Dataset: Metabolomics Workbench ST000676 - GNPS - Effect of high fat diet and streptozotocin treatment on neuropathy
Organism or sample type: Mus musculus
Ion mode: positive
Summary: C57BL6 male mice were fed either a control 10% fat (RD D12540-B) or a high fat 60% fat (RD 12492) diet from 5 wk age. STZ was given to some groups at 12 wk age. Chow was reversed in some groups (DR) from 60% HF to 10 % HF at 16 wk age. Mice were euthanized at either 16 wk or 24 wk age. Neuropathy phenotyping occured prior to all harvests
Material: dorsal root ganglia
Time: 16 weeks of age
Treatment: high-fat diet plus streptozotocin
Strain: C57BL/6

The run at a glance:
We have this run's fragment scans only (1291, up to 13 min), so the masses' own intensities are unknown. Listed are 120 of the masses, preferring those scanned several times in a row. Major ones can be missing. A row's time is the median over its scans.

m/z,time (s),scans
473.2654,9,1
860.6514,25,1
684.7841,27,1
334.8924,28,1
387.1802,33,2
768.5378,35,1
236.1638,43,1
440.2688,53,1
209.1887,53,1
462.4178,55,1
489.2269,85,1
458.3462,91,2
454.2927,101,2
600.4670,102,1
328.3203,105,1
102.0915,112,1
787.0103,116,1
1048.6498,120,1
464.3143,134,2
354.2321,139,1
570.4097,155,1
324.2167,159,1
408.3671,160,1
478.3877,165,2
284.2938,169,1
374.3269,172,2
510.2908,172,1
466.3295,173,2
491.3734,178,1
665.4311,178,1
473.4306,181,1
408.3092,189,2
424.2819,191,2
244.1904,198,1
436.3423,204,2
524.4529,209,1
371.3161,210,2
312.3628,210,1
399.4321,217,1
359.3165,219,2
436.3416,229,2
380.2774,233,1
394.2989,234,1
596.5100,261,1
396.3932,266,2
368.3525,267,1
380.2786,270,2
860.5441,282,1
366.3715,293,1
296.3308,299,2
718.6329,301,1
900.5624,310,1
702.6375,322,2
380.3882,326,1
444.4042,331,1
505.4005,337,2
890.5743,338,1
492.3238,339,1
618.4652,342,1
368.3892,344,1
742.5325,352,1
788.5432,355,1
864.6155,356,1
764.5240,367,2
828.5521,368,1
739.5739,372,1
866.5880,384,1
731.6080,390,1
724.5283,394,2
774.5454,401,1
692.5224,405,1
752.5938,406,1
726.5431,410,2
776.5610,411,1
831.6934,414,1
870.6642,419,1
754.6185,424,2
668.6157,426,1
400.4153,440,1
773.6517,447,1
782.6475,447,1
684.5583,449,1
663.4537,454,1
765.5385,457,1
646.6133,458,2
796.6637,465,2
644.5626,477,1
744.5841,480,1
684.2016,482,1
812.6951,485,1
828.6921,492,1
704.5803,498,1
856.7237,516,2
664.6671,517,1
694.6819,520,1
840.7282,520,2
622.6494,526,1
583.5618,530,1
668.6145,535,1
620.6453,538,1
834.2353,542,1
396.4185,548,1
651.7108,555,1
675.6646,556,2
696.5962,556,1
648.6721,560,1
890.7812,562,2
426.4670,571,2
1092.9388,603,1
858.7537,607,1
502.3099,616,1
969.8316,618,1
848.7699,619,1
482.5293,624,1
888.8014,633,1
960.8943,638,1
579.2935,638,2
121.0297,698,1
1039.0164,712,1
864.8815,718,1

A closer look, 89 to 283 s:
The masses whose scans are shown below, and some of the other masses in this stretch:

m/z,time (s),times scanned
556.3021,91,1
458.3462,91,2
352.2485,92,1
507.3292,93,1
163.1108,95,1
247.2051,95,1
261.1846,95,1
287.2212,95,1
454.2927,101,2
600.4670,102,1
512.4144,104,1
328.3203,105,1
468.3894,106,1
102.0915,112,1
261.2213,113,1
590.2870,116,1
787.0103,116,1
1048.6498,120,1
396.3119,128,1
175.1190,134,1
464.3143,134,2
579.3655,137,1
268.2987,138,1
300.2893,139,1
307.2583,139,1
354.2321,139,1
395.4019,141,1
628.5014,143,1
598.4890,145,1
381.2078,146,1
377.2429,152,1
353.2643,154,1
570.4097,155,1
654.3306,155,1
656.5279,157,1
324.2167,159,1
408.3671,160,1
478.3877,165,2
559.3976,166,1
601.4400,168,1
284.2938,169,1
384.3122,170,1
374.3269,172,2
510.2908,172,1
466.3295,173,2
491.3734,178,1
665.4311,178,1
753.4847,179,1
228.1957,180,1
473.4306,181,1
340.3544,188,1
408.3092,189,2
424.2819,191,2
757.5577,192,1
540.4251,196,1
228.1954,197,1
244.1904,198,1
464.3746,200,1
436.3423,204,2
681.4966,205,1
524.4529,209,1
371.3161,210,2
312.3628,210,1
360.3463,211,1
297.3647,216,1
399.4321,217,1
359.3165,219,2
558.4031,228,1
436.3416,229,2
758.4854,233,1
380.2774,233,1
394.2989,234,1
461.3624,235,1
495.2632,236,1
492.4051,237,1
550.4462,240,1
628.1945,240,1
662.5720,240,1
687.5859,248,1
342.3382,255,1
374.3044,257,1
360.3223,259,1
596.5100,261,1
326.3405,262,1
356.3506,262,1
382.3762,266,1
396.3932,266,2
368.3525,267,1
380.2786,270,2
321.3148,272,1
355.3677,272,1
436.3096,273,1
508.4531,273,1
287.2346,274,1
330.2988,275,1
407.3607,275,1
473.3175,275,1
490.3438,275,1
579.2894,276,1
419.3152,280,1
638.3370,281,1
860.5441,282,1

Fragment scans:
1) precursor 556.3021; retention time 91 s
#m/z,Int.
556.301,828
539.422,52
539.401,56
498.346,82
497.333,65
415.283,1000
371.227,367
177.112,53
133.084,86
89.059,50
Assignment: Best ion formula, uncertain: C28H47NO8P+. Class: Glycerophospholipids.
Peak formulas, by exact mass:
556.301 = C28H47NO8P+ (precursor)
415.283 = C26H39O4+ loss of C2H8NO4P

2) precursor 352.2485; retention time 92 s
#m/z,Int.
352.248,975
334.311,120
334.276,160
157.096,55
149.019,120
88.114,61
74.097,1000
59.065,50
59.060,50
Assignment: Composition C20H34NO4+; not identified further. A better scan would help confirm this.
Peak formulas, by exact mass:
352.248 = C20H34NO4+ (precursor)
74.097 = C4H12N+

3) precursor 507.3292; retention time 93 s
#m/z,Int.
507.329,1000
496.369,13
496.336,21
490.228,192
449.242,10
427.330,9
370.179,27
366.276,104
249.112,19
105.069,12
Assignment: Best ion formula, uncertain: C27H48NaO7+. Another ion of the same compound would help confirm this.

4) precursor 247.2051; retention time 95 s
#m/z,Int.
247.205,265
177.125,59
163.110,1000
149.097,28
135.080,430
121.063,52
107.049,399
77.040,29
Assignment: Best ion formula, uncertain: C17H27O+.

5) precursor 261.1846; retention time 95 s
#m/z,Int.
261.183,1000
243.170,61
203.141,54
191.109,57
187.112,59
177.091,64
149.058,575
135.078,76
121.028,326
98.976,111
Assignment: Best ion formula, uncertain: C17H25O2+. The call may need more than this one scan.

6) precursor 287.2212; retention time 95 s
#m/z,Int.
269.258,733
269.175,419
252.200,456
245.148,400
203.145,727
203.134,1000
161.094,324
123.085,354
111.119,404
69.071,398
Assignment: Best ion formula, uncertain: C16H31O4+. A better scan would help confirm this.

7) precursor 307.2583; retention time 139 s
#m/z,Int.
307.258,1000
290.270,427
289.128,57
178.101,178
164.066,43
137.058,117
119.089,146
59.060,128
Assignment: Best ion formula, uncertain: C18H36NaO2+. Another ion of the same compound would help confirm this.

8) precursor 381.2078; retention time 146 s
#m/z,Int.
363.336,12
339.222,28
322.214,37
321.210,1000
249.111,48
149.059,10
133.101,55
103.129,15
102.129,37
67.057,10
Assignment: Low-mass fragments fit 133.101 C10H13+. Candidate ion formulas, none certain: C21H33O4S+, score 0.19.

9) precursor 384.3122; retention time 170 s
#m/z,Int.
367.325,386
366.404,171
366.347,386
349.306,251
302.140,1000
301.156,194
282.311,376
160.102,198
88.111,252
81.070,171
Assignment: Low-mass fragments fit 88.111 C5H14N+, 81.070 C6H9+.

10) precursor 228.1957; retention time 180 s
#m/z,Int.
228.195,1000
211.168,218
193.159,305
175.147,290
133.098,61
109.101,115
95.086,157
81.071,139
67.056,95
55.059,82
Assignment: Composition C13H26NO2+; not identified further. Class: Fatty Acyls. A better scan would help confirm this.
Peak formulas, by exact mass:
228.195 = C13H26NO2+ (precursor)
211.168 = C13H23O2+ loss of NH3
193.159 = C13H21O+ loss of H2O + NH3
175.147 = C13H19+ loss of 2 H2O + NH3
109.101 = C8H13+ loss of C5H13NO2

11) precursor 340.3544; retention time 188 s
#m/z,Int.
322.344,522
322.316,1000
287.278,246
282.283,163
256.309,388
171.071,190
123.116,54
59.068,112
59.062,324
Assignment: Neutral losses: H2O to 322.344. Low-mass fragments fit 123.116 C9H15+.

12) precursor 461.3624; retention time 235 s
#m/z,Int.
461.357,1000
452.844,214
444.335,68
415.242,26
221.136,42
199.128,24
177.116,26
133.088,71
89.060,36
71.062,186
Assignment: Neutral losses: NH3 to 444.335. Low-mass fragments fit 89.060 C4H9O2+.

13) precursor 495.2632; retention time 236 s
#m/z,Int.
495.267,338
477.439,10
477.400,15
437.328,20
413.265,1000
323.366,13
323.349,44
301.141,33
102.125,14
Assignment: Candidate ion formulas, none certain: C23H45O7P2+, score 0.11.

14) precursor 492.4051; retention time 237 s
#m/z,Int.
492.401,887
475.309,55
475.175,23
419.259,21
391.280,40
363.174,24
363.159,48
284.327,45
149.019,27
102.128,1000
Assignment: Best ion formula, uncertain: C30H54NO4+. A better scan would help confirm this.
Peak formulas, by exact mass:
492.401 = C30H54NO4+ (precursor)
102.128 = C6H16N+

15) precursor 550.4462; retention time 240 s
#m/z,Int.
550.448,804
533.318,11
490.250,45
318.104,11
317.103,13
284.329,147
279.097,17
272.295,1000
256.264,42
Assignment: Candidate ion formulas, none certain: C33H60NO5+, score 0.81. If C33H60NO5+: assigned product ions: 284.329 C19H42N+, 272.295 C17H38NO+, 256.264 C16H34NO+.

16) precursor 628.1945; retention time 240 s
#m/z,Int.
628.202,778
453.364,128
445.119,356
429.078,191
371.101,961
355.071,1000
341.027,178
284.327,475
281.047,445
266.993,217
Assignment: Likely siloxane background ion.

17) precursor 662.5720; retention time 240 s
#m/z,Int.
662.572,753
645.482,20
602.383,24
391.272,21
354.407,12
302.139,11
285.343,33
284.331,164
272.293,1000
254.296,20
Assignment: Candidate ion formulas, none certain: C41H76NO5+, score 0.73. If C41H76NO5+: assigned ions: 284.331 C19H42N+, 272.293 C17H38NO+.

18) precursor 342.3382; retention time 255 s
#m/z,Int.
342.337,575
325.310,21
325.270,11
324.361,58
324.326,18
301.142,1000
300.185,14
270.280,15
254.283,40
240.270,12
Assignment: Best ion formula, uncertain: C21H44NO2+. Some main peaks are unassigned, so the spectrum may be mixed.

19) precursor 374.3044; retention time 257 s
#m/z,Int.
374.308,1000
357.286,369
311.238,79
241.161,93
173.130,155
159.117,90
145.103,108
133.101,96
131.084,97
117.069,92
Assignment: Low-mass fragments fit 159.117 C12H15+, 133.101 C10H13+, 117.069 C9H9+.

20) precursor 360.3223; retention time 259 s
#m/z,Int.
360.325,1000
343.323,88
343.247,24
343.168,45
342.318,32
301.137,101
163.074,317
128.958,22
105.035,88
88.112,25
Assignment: Composition C22H43NNaO+; not identified further. Another ion of the same compound would help confirm this.

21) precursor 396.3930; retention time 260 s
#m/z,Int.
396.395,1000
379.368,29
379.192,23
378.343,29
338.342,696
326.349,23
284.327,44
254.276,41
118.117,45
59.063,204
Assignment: Candidate ion formulas, none certain: C24H50N3O+, score 0.55. The first would be C24H49N3O as [M+H]+. If C24H50N3O+: peaks explained: 379.368 C24H47N2O+, 338.342 C22H44NO+.

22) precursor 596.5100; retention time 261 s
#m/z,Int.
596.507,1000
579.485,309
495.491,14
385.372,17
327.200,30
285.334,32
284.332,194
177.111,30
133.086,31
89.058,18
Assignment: Best ion formula, uncertain: C32H70NO8+. Class: Organooxygen compounds.
Peak formulas, by exact mass:
596.507 = C32H70NO8+ (precursor)
579.485 = C32H67O8+ loss of NH3
327.200 = C14H31O8+
284.332 = C19H42N+

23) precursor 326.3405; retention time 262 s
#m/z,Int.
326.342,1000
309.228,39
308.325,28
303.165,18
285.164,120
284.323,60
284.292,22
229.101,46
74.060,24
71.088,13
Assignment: Neutral losses: C3H6 to 284.292. Low-mass fragments fit 74.060 C3H8NO+.

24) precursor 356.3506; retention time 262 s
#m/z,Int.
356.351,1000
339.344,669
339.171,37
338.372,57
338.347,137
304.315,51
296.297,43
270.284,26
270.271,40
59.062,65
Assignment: Best ion formula, uncertain: C22H46NO2+.

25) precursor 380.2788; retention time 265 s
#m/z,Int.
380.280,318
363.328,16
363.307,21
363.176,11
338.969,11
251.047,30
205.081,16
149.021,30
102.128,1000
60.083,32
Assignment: Low-mass fragments fit 102.128 C6H16N+. Candidate ion formulas, none certain: C22H38NO4+, score 0.69.

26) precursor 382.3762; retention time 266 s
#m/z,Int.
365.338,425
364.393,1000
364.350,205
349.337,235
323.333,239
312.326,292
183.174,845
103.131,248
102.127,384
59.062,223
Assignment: Best ion formula, uncertain: C23H48N3O+. A better scan would help confirm this.

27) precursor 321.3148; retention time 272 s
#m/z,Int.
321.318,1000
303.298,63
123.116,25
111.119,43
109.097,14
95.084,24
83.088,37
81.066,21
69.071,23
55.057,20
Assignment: Low-mass fragments fit 123.116 C9H15+.

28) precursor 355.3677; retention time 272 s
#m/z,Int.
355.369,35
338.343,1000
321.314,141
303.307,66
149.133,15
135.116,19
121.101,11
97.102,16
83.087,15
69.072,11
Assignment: Best ion formula, uncertain: C22H47N2O+.
Peak formulas, by exact mass:
355.369 = C22H47N2O+ (precursor)
338.343 = C22H44NO+ loss of NH3

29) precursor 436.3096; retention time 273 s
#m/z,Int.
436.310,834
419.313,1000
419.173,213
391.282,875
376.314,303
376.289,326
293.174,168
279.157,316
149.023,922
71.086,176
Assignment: Neutral losses: C2H4O2 to 376.289. Low-mass fragments fit 71.086 C5H11+.

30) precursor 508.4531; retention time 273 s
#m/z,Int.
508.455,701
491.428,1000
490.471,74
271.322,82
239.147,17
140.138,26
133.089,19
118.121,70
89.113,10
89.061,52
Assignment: Tentatively 2-[2-[2-[2-(2-octadecoxyethoxy)ethoxy]ethoxy]ethoxy]ethanol, CCCCCCCCCCCCCCCCCCOCCOCCOCCOCCOCCO or a related isomer (C28H58O6, [M+NH4]+).
Peak formulas, by exact mass:
508.455 = C28H62NO6+ (precursor)
491.428 = C28H59O6+ loss of NH3

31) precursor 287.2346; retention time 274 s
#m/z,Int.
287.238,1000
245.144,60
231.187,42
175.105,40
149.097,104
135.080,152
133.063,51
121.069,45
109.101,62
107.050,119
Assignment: Best ion formula, uncertain: C20H31O+. A better scan would help confirm this.

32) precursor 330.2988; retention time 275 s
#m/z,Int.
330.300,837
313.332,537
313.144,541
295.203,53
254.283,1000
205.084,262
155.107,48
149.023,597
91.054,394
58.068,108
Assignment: Best ion formula, uncertain: C19H40NO3+.

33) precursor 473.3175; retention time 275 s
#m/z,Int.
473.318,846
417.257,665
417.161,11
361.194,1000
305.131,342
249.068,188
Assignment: Best ion formula, uncertain: C29H46O3P+. Class: Benzene and substituted derivatives.
Peak formulas, by exact mass:
473.318 = C29H46O3P+ (precursor)
417.257 = C25H38O3P+ loss of C4H8
361.194 = C21H30O3P+ loss of C8H16
305.131 = C17H22O3P+ loss of C12H24

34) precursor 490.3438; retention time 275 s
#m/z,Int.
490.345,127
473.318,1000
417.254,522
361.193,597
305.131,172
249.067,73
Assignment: Best ion formula, uncertain: C29H49NO3P+. Class: Benzene and substituted derivatives.
Peak formulas, by exact mass:
490.345 = C29H49NO3P+ (precursor)
473.318 = C29H46O3P+ loss of NH3
417.254 = C25H38O3P+ loss of C4H11N
361.193 = C21H30O3P+ loss of C8H19N
305.131 = C17H22O3P+ loss of C12H27N
249.067 = C13H14O3P+

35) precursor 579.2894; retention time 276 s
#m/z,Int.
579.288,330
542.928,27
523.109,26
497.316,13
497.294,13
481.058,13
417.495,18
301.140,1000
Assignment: Best ion formula, uncertain: C32H44NaO8+. A better scan would help confirm this.
Peak formulas, by exact mass:
579.288 = C32H44NaO8+ (precursor)
301.140 = C16H22NaO4+

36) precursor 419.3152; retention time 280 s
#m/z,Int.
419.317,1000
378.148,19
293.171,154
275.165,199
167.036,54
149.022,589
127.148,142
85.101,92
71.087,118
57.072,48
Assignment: Composition C26H43O4+; not identified further. A better scan would help confirm this.

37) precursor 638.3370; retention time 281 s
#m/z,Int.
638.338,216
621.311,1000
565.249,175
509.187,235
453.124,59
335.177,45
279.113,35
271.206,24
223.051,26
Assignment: Best ion formula, uncertain: C33H54NO7P2+.
Candidates for C33H50O7P2 [M+NH4]+, with the chance of each:
CC(C)(C)c1ccc(OP2OCC3(CO2)COP(=O)(Oc2ccc(C(C)(C)C)cc2C(C)(C)C)OC3)c(C(C)(C)C)c1: 0.39
other: 0.61
Peak formulas, by exact mass:
638.338 = C33H54NO7P2+ (precursor)
621.311 = C33H51O7P2+ loss of NH3
565.249 = C29H43O7P2+ loss of C4H11N
509.187 = C25H35O7P2+ loss of C8H19N
453.124 = C21H27O7P2+ loss of C12H27N

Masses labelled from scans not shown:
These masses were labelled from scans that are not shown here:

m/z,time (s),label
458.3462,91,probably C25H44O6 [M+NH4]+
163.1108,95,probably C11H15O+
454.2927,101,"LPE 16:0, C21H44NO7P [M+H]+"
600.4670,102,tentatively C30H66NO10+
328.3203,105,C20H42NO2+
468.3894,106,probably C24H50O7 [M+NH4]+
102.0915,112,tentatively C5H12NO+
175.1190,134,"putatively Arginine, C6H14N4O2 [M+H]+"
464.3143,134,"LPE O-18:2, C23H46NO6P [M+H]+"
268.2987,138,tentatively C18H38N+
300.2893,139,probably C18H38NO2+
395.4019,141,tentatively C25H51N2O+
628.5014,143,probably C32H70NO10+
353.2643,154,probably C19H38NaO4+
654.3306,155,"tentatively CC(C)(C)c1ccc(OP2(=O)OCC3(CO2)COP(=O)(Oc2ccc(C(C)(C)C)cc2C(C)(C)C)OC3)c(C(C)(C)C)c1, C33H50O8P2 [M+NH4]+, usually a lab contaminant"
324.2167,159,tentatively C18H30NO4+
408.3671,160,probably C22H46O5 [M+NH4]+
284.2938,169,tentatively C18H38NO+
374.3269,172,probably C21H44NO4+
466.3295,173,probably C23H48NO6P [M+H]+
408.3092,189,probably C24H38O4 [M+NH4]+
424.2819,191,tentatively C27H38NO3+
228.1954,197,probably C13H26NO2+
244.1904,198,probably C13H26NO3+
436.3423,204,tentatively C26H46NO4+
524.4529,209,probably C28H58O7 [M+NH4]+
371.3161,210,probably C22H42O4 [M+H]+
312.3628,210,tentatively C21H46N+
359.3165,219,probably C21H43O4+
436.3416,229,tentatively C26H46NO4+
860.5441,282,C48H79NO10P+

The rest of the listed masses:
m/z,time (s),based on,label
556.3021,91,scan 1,tentatively C28H47NO8P+
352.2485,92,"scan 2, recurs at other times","probably C20H34NO4+ (perhaps background, or a peak's tail)"
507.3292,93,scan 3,tentatively C27H48NaO7+
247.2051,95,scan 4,tentatively C17H27O+
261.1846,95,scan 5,tentatively C17H25O2+
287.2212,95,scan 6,tentatively C16H31O4+
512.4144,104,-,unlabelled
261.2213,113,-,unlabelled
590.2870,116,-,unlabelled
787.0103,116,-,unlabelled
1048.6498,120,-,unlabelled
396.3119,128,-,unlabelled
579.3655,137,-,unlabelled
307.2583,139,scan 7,tentatively C18H36NaO2+
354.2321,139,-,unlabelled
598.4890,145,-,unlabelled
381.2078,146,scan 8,unlabelled
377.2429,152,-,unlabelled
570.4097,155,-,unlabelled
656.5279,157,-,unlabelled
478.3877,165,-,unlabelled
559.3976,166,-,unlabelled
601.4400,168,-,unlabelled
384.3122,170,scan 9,unlabelled
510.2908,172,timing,probably [M+2Na-H]+ of the molecule that gives 466.3295 (C23H48NO6P)
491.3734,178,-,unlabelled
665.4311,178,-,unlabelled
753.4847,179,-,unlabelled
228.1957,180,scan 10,probably C13H26NO2+
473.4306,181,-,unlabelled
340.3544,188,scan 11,unlabelled
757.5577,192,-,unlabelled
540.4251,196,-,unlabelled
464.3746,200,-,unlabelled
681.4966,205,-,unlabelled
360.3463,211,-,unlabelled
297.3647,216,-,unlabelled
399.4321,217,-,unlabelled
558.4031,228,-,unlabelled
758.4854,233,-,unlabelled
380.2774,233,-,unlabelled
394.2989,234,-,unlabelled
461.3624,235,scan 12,unlabelled
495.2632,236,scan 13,unlabelled
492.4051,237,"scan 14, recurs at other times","tentatively C30H54NO4+ (perhaps background, or a peak's tail)"
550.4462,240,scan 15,unlabelled
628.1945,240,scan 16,probably a siloxane background ion
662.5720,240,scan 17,unlabelled
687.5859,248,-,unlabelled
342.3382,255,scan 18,tentatively C21H44NO2+ (the spectrum may be mixed)
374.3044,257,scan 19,unlabelled
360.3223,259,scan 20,probably C22H43NNaO+
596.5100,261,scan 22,tentatively C32H70NO8+
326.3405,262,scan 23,unlabelled
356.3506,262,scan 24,tentatively C22H46NO2+
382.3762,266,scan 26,tentatively C23H48N3O+
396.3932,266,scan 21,unlabelled
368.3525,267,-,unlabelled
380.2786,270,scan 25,unlabelled
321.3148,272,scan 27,unlabelled
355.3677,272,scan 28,tentatively C22H47N2O+
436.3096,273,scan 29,unlabelled
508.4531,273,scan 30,"tentatively 2-[2-[2-[2-(2-octadecoxyethoxy)ethoxy]ethoxy]ethoxy]ethanol or an isomer, C28H58O6 [M+NH4]+, usually a lab contaminant"
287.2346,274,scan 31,tentatively C20H31O+
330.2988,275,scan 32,tentatively C19H40NO3+
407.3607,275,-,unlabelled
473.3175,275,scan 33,tentatively C29H46O3P+
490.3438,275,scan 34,tentatively C29H49NO3P+
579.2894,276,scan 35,tentatively C32H44NaO8+
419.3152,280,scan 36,probably C26H43O4+
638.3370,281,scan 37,tentatively C33H54NO7P2+

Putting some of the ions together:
- At 173 s, 2 masses probably come from one molecule, C23H48NO6P: 466.3295 [M+H]+ and 510.2908 [M+2Na-H]+.